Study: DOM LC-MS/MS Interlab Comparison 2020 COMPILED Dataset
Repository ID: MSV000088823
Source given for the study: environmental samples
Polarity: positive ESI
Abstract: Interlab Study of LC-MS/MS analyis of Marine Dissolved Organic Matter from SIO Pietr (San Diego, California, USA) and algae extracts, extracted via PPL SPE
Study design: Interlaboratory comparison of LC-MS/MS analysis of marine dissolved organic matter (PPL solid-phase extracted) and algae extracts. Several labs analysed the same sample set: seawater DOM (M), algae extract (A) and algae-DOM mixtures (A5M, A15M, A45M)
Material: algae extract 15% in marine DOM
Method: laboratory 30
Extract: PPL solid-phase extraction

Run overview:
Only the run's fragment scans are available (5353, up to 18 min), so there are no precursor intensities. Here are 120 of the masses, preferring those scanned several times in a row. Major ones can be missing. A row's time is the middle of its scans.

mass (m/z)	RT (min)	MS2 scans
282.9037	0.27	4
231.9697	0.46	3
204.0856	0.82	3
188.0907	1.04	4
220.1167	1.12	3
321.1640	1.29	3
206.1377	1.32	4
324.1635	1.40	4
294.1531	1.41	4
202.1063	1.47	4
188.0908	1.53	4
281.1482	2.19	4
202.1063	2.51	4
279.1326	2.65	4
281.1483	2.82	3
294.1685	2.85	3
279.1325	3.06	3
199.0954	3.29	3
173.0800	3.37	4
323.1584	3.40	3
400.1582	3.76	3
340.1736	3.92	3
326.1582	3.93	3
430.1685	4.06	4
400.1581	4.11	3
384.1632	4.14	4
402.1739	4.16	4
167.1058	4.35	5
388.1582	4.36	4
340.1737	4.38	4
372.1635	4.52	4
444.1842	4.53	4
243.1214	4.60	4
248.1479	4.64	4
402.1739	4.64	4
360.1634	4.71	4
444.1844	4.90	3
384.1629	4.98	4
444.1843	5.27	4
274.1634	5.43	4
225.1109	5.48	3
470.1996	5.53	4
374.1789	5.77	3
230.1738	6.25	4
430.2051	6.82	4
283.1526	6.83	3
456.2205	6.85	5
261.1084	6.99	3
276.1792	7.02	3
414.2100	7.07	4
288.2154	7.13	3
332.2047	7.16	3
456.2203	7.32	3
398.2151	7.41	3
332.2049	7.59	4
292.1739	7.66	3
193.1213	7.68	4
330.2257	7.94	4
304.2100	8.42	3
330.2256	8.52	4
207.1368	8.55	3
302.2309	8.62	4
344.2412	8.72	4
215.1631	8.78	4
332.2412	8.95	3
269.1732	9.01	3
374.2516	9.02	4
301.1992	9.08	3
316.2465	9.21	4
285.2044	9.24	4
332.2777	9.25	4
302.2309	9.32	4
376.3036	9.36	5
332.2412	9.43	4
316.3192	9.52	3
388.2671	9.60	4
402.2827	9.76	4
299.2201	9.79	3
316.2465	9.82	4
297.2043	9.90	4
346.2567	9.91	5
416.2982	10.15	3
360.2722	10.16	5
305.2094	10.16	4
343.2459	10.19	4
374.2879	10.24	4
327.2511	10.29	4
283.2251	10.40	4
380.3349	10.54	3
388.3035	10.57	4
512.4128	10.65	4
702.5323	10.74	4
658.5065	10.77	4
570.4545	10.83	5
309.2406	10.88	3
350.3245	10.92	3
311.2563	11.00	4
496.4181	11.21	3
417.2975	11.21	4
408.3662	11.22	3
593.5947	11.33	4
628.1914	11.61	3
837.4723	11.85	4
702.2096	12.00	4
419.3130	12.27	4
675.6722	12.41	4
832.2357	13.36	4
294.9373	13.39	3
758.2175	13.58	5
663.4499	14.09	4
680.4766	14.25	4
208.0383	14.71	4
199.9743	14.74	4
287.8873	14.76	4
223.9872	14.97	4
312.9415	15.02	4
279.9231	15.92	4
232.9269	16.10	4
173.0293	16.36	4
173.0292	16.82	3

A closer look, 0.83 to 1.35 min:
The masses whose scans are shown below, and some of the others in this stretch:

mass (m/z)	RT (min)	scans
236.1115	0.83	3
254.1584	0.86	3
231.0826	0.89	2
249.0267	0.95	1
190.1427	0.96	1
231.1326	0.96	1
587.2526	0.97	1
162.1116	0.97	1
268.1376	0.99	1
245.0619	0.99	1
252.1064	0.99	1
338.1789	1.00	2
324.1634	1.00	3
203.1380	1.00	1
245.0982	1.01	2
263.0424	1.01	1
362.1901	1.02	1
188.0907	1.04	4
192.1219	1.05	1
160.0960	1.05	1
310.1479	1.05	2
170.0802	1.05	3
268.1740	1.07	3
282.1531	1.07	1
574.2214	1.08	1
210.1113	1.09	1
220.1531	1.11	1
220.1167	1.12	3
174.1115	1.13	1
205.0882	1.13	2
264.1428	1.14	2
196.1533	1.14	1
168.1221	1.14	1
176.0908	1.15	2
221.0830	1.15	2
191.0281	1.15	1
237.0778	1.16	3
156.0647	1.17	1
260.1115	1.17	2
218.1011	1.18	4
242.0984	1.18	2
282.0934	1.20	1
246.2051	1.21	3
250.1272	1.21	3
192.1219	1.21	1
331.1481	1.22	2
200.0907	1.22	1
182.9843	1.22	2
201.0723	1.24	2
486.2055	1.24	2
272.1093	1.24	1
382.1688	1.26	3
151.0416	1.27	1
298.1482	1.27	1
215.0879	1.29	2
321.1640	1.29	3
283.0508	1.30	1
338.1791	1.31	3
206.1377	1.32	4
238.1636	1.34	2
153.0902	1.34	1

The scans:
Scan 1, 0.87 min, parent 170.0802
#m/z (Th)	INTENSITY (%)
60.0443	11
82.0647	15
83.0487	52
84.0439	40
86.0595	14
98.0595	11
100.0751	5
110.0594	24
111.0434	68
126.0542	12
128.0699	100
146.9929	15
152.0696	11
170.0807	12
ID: Composition C8H12NO3+; not identified further.
Peaks:
- 60.0443 C2H6NO+
- 82.0647 C5H8N+
- 83.0487 C5H7O+
- 84.0439 C4H6NO+
- 86.0595 C4H8NO+
- 98.0595 C5H8NO+
- 100.0751 C5H10NO+
- 110.0594 C6H8NO+
- 111.0434 C6H7O2+
- 126.0542 C6H8NO2+
- 128.0699 C6H10NO2+
- 152.0696 C8H10NO2+
- 170.0807 precursor

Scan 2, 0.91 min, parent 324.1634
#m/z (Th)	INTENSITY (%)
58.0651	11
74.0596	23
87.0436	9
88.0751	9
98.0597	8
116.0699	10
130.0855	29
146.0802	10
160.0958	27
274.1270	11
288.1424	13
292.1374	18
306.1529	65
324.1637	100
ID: C13H26NO8+; most likely C13H25NO8 as [M+H]+. No structure assigned.
Peaks:
- 58.0651 C3H8N+
- 74.0596 C3H8NO+
- 87.0436 C4H7O2+
- 88.0751 C4H10NO+
- 98.0597 C5H8NO+
- 116.0699 C5H10NO2+
- 130.0855 C6H12NO2+
- 146.0802 C6H12NO3+
- 160.0958 C7H14NO3+
- 274.1270 C12H20NO6+
- 288.1424 C13H22NO6+
- 292.1374 C12H22NO7+
- 306.1529 C13H24NO7+
- 324.1637 precursor

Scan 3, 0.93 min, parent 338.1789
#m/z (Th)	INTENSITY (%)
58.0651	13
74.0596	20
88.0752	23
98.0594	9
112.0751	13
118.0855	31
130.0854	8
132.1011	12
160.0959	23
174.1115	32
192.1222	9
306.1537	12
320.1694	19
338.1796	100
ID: Composition C14H28NO8+; not identified further.
Peaks:
- 58.0651 C3H8N+
- 74.0596 C3H8NO+
- 88.0752 C4H10NO+
- 98.0594 C5H8NO+
- 112.0751 C6H10NO+
- 118.0855 C5H12NO2+
- 130.0854 C6H12NO2+
- 132.1011 C6H14NO2+
- 160.0959 C7H14NO3+
- 174.1115 C8H16NO3+
- 192.1222 C8H18NO4+
- 306.1537 C13H24NO7+
- 320.1694 C14H26NO7+
- 338.1796 precursor

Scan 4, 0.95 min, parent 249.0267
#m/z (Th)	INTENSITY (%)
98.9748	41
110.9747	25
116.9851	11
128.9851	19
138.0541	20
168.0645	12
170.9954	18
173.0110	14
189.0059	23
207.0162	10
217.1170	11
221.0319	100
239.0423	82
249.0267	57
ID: Likely calcium adduct ion: CaC7H13O7+.

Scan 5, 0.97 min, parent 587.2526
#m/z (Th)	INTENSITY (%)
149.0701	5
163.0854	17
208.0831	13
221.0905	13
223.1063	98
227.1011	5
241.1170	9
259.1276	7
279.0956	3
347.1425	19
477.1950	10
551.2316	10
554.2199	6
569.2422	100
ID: Losses from the precursor: H2O to 569.2422, 2 H2O to 551.2316. Candidate ion formulas, none certain: C25H39N4O12+, score 0.83. The first would be C25H38N4O12 as [M+H]+. If C25H39N4O12+: fragments: 569.2422 C25H37N4O11+, 551.2316 C25H35N4O10+, 347.1425 C14H23N2O8+, 259.1276 C11H19N2O5+, 241.1170 C11H17N2O4+, 227.1011 C10H15N2O4+, 223.1063 C11H15N2O3+, 221.0905 C11H13N2O3+, 163.0854 C9H11N2O+, 149.0701 C8H9N2O+. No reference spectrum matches.

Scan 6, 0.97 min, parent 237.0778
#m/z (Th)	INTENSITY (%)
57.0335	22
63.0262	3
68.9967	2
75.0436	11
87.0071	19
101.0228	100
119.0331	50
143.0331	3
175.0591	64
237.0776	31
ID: C9H17O5S+ fits the precursor's mass; [M+H]+ of C9H16O5S. Structure not assigned.
Peaks:
- 57.0335 C3H5O+
- 75.0436 C3H7O2+
- 87.0071 C3H3O3+
- 101.0228 C4H5O3+
- 119.0331 C4H7O4+
- 175.0591 C7H11O5+
- 237.0776 precursor

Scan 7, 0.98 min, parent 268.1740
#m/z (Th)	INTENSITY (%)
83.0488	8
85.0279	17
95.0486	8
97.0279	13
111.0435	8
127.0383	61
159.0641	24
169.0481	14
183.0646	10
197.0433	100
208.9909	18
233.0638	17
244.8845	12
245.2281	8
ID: Small ions: 95.0486 C6H7O+, 83.0488 C5H7O+. No formula scored well. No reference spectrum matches.

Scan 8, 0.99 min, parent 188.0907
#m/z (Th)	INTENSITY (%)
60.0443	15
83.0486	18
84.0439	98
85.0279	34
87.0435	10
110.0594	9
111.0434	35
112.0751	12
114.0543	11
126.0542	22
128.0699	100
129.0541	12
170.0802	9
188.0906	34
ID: Composition C8H14NO4+; not identified further. May be an in-source fragment.
Peaks:
- 60.0443 C2H6NO+
- 83.0486 C5H7O+
- 84.0439 C4H6NO+
- 85.0279 C4H5O2+
- 87.0435 C4H7O2+
- 110.0594 C6H8NO+
- 111.0434 C6H7O2+
- 112.0751 C6H10NO+
- 114.0543 C5H8NO2+
- 126.0542 C6H8NO2+
- 128.0699 C6H10NO2+
- 129.0541 C6H9O3+
- 170.0802 C8H12NO3+
- 188.0906 precursor

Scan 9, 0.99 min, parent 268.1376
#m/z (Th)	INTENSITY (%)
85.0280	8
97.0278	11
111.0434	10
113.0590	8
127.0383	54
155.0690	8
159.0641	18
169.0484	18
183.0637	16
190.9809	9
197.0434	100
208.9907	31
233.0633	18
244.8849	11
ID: Composition C10H22NO7+; not identified further. Another ion of the same compound would help confirm this.

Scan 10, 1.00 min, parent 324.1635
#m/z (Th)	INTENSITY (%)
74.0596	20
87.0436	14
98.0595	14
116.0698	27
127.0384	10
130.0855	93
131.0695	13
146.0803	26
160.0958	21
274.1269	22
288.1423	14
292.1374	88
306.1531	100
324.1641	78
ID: C13H26NO8+; most likely C13H25NO8 as [M+H]+. No structure assigned.
Peaks:
- 74.0596 C3H8NO+
- 87.0436 C4H7O2+
- 98.0595 C5H8NO+
- 116.0698 C5H10NO2+
- 127.0384 C6H7O3+
- 130.0855 C6H12NO2+
- 131.0695 C6H11O3+
- 146.0803 C6H12NO3+
- 160.0958 C7H14NO3+
- 274.1269 C12H20NO6+
- 288.1423 C13H22NO6+
- 292.1374 C12H22NO7+
- 306.1531 C13H24NO7+
- 324.1641 precursor

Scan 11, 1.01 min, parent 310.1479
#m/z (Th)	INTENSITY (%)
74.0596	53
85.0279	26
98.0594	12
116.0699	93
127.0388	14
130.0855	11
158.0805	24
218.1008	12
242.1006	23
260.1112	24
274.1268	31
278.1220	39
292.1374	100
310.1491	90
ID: C12H24NO8+; most likely C12H23NO8 as [M+H]+. No structure assigned.
Peaks:
- 74.0596 C3H8NO+
- 85.0279 C4H5O2+
- 98.0594 C5H8NO+
- 116.0699 C5H10NO2+
- 127.0388 C6H7O3+
- 130.0855 C6H12NO2+
- 158.0805 C7H12NO3+
- 218.1008 C9H16NO5+
- 242.1006 C11H16NO5+
- 260.1112 C11H18NO6+
- 274.1268 C12H20NO6+
- 278.1220 C11H20NO7+
- 292.1374 C12H22NO7+
- 310.1491 precursor

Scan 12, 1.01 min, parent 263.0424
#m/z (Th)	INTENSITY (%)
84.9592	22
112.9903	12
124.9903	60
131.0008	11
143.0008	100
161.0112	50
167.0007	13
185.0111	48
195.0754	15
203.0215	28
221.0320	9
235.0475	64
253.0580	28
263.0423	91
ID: Likely calcium adduct ion: CaC8H15O7+.

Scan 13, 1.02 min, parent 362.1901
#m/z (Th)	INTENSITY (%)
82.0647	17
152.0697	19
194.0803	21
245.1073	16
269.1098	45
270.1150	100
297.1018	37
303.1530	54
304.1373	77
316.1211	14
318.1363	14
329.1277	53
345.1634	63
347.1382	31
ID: Best ion formula, uncertain: C15H28N3O7+.

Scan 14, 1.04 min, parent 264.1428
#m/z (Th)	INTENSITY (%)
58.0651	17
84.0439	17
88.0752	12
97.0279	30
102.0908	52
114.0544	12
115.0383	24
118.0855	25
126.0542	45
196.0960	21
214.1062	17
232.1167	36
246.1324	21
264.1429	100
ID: Best ion formula, uncertain: C11H22NO6+.
Peaks:
- 58.0651 C3H8N+
- 84.0439 C4H6NO+
- 88.0752 C4H10NO+
- 97.0279 C5H5O2+
- 102.0908 C5H12NO+
- 114.0544 C5H8NO2+
- 115.0383 C5H7O3+
- 118.0855 C5H12NO2+
- 126.0542 C6H8NO2+
- 196.0960 C10H14NO3+
- 214.1062 C10H16NO4+
- 232.1167 C10H18NO5+
- 246.1324 C11H20NO5+
- 264.1429 precursor

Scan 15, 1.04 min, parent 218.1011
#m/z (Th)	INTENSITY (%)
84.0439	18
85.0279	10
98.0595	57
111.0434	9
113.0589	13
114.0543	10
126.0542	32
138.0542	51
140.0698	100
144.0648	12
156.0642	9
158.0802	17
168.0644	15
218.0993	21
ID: Composition C9H16NO5+; not identified further.
Peaks:
- 84.0439 C4H6NO+
- 85.0279 C4H5O2+
- 98.0595 C5H8NO+
- 111.0434 C6H7O2+
- 113.0589 C6H9O2+
- 114.0543 C5H8NO2+
- 126.0542 C6H8NO2+
- 138.0542 C7H8NO2+
- 140.0698 C7H10NO2+
- 144.0648 C6H10NO3+
- 156.0642 C7H10NO3+
- 158.0802 C7H12NO3+
- 168.0644 C8H10NO3+
- 218.0993 precursor

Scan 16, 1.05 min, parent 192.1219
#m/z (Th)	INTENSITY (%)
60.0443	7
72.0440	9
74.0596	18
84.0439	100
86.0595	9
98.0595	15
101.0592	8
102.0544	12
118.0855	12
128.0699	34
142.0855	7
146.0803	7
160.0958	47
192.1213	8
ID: Composition C8H18NO4+; not identified further. Class: Organooxygen compounds.
Peaks:
- 60.0443 C2H6NO+
- 72.0440 C3H6NO+
- 74.0596 C3H8NO+
- 84.0439 C4H6NO+
- 86.0595 C4H8NO+
- 98.0595 C5H8NO+
- 101.0592 C5H9O2+
- 102.0544 C4H8NO2+
- 118.0855 C5H12NO2+
- 128.0699 C6H10NO2+
- 142.0855 C7H12NO2+
- 146.0803 C6H12NO3+
- 160.0958 C7H14NO3+
- 192.1213 precursor

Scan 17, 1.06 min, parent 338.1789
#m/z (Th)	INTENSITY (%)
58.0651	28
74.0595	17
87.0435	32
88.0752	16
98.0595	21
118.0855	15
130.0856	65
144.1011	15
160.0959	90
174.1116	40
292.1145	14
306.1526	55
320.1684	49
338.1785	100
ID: Composition C14H28NO8+; not identified further.
Peaks:
- 58.0651 C3H8N+
- 74.0595 C3H8NO+
- 87.0435 C4H7O2+
- 88.0752 C4H10NO+
- 98.0595 C5H8NO+
- 118.0855 C5H12NO2+
- 130.0856 C6H12NO2+
- 144.1011 C7H14NO2+
- 160.0959 C7H14NO3+
- 174.1116 C8H16NO3+
- 306.1526 C13H24NO7+
- 320.1684 C14H26NO7+
- 338.1785 precursor

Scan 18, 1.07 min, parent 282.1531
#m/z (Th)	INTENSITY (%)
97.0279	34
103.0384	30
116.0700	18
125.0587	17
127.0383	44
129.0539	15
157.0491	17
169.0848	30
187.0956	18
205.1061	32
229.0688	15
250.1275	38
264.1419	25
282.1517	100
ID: Best ion formula, uncertain: C11H24NO7+.
Peaks:
- 97.0279 C5H5O2+
- 103.0384 C4H7O3+
- 116.0700 C5H10NO2+
- 125.0587 C7H9O2+
- 127.0383 C6H7O3+
- 129.0539 C6H9O3+
- 169.0848 C9H13O3+
- 187.0956 C9H15O4+
- 205.1061 C9H17O5+
- 250.1275 C10H20NO6+
- 264.1419 C11H22NO6+
- 282.1517 precursor

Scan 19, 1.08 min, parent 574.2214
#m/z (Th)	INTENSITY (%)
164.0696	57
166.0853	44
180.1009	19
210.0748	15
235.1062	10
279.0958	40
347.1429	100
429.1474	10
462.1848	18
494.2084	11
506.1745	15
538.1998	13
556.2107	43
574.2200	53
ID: Losses from the precursor: H2O to 556.2107, 2 H2O to 538.1998. Candidate ion formulas, none certain: C24H36N3O13+, score 0.52. The first would be C24H35N3O13 as [M+H]+. If C24H36N3O13+: fragment formulas: 556.2107 C24H34N3O12+, 538.1998 C24H32N3O11+, 506.1745 C23H28N3O10+, 462.1848 C22H28N3O8+, 429.1474 C18H25N2O10+, 347.1429 C14H23N2O8+, 279.0958 C13H15N2O5+, 235.1062 C12H15N2O3+, 210.0748 C10H12NO4+, 180.1009 C10H14NO2+, 166.0853 C9H12NO2+, 164.0696 C9H10NO2+. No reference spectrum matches.

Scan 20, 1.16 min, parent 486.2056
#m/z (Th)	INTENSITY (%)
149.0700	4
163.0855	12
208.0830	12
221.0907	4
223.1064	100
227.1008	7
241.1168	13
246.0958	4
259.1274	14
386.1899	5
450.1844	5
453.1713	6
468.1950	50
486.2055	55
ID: Best ion formula, uncertain: C21H32N3O10+.
Peaks:
- 149.0700 C8H9N2O+
- 163.0855 C9H11N2O+
- 208.0830 C10H12N2O3+•
- 221.0907 C11H13N2O3+
- 223.1064 C11H15N2O3+
- 227.1008 C10H15N2O4+
- 241.1168 C11H17N2O4+
- 259.1274 C11H19N2O5+
- 386.1899 C17H28N3O7+
- 450.1844 C21H28N3O8+
- 468.1950 C21H30N3O9+
- 486.2055 precursor

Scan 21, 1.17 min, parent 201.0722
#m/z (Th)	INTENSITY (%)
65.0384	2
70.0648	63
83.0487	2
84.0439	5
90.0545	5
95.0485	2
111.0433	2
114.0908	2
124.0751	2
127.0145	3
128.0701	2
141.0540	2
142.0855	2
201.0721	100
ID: No formula scored well. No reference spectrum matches.

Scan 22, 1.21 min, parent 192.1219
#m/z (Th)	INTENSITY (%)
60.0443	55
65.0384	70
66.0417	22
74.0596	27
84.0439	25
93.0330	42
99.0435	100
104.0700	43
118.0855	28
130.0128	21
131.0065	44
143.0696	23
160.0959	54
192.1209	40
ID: C8H18NO4+; most likely C8H17NO4 as [M+H]+. No structure assigned.
Peaks:
- 60.0443 C2H6NO+
- 65.0384 C5H5+
- 74.0596 C3H8NO+
- 84.0439 C4H6NO+
- 93.0330 C6H5O+
- 99.0435 C5H7O2+
- 104.0700 C4H10NO2+
- 118.0855 C5H12NO2+
- 143.0696 C7H11O3+
- 160.0959 C7H14NO3+
- 192.1209 precursor

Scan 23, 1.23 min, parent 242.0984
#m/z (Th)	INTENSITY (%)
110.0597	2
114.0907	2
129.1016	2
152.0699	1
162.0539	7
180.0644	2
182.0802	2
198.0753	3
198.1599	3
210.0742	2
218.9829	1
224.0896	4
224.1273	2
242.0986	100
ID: Composition C9H17NNaO5+; not identified further. Another ion of the same compound would help confirm this.

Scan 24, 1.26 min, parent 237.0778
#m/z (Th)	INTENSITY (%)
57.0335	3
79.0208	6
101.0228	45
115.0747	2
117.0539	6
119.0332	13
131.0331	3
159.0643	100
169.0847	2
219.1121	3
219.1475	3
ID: Candidate ion formulas, none certain: C9H17O5S+, score 0.89. The first would be C9H16O5S as [M+H]+. If C9H17O5S+: assigned product ions: 159.0643 C7H11O4+, 119.0332 C4H7O4+, 117.0539 C5H9O3+, 101.0228 C4H5O3+, 79.0208 C2H7OS+. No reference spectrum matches.

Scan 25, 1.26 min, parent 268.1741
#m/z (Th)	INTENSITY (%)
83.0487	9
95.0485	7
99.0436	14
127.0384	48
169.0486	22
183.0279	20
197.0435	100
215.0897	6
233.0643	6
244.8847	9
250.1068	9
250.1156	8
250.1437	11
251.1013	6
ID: Small ions: 95.0485 C6H7O+, 83.0487 C5H7O+. No formula scored well. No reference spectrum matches.

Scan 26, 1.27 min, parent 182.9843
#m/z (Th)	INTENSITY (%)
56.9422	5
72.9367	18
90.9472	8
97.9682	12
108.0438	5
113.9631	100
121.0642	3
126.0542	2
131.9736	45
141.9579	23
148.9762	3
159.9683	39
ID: Reads as inorganic or metal-containing ion.

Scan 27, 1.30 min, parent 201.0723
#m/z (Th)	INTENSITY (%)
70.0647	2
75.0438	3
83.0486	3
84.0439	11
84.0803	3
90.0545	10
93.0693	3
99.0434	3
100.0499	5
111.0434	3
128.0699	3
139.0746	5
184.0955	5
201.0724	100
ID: Small ions: 128.0699 C6H10NO2+, 100.0499 C3H6N3O+, 84.0439 C4H6NO+, 75.0438 C3H7O2+, 70.0647 C4H8N+. Commonly read as 84.0439 (glutamate or glutamine fragment), 70.0647 (proline immonium), though other structures fit. No formula scored well. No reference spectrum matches.

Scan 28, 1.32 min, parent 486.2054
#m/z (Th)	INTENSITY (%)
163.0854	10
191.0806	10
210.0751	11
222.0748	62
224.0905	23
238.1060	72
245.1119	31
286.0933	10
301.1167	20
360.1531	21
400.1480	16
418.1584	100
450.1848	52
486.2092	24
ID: Losses from the precursor: 2 H2O to 450.1848. Candidate ion formulas, none certain: C21H32N3O10+, score 0.37. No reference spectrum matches.

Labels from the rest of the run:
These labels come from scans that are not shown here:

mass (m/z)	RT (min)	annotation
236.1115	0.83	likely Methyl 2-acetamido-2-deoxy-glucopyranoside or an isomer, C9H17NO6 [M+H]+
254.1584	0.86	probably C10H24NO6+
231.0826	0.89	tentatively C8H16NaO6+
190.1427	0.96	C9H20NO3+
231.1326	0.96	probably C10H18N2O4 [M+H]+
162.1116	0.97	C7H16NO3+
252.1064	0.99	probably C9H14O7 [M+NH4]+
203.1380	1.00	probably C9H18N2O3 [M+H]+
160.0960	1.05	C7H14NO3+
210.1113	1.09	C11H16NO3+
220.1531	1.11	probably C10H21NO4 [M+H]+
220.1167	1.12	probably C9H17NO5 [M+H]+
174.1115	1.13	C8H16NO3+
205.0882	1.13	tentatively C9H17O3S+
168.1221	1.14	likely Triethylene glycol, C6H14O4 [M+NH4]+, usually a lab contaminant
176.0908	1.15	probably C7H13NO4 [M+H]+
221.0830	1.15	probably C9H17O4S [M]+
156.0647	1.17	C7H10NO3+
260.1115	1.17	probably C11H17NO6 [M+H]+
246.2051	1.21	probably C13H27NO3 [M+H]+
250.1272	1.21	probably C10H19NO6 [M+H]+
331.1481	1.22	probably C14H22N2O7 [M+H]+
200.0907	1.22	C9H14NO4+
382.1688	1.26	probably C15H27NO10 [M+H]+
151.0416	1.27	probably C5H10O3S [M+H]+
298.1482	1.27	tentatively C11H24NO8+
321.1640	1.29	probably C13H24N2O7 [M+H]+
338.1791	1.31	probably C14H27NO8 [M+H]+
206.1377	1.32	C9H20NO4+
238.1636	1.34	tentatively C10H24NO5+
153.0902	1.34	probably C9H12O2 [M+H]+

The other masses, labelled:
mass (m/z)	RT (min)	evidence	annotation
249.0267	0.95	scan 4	probably a calcium adduct ion
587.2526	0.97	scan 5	unlabelled
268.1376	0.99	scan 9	probably C10H22NO7+
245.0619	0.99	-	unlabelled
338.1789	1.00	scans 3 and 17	C14H28NO8+
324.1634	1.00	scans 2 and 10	probably C13H25NO8 [M+H]+
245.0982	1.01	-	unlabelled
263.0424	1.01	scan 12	probably a calcium adduct ion
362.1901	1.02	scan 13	tentatively C15H28N3O7+
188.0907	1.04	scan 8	C8H14NO4+
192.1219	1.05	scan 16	C8H18NO4+
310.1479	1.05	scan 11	probably C12H23NO8 [M+H]+
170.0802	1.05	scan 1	C8H12NO3+
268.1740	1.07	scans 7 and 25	unlabelled
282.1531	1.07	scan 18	tentatively C11H24NO7+
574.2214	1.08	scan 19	unlabelled
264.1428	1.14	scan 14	tentatively C11H22NO6+
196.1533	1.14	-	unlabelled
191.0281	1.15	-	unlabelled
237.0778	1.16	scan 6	probably C9H16O5S [M+H]+
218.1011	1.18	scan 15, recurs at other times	C9H16NO5+ (perhaps background, or a peak's tail)
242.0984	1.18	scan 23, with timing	probably [M+Na]+ of the molecule that gives 220.1167 (C9H17NO5)
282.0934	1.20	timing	probably [M+Na]+ of the molecule that gives 260.1115 (C11H17NO6)
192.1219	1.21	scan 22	probably C8H17NO4 [M+H]+
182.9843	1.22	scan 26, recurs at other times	probably an inorganic or metal-containing ion (perhaps background, or a peak's tail)
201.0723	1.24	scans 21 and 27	unlabelled
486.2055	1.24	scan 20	tentatively C21H32N3O10+
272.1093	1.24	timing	probably [M+Na]+ of the molecule that gives 250.1272 (C10H19NO6)
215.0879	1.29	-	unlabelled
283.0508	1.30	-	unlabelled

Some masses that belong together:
- At 1.12 min, 2 masses probably come from one molecule, C9H17NO5: 220.1167 [M+H]+ and 242.0984 [M+Na]+.
- At 1.17 min, 2 masses probably come from one molecule, C11H17NO6: 260.1115 [M+H]+ and 282.0934 [M+Na]+.
- At 1.21 min, 2 masses probably come from one molecule, C10H19NO6: 250.1272 [M+H]+ and 272.1093 [M+Na]+.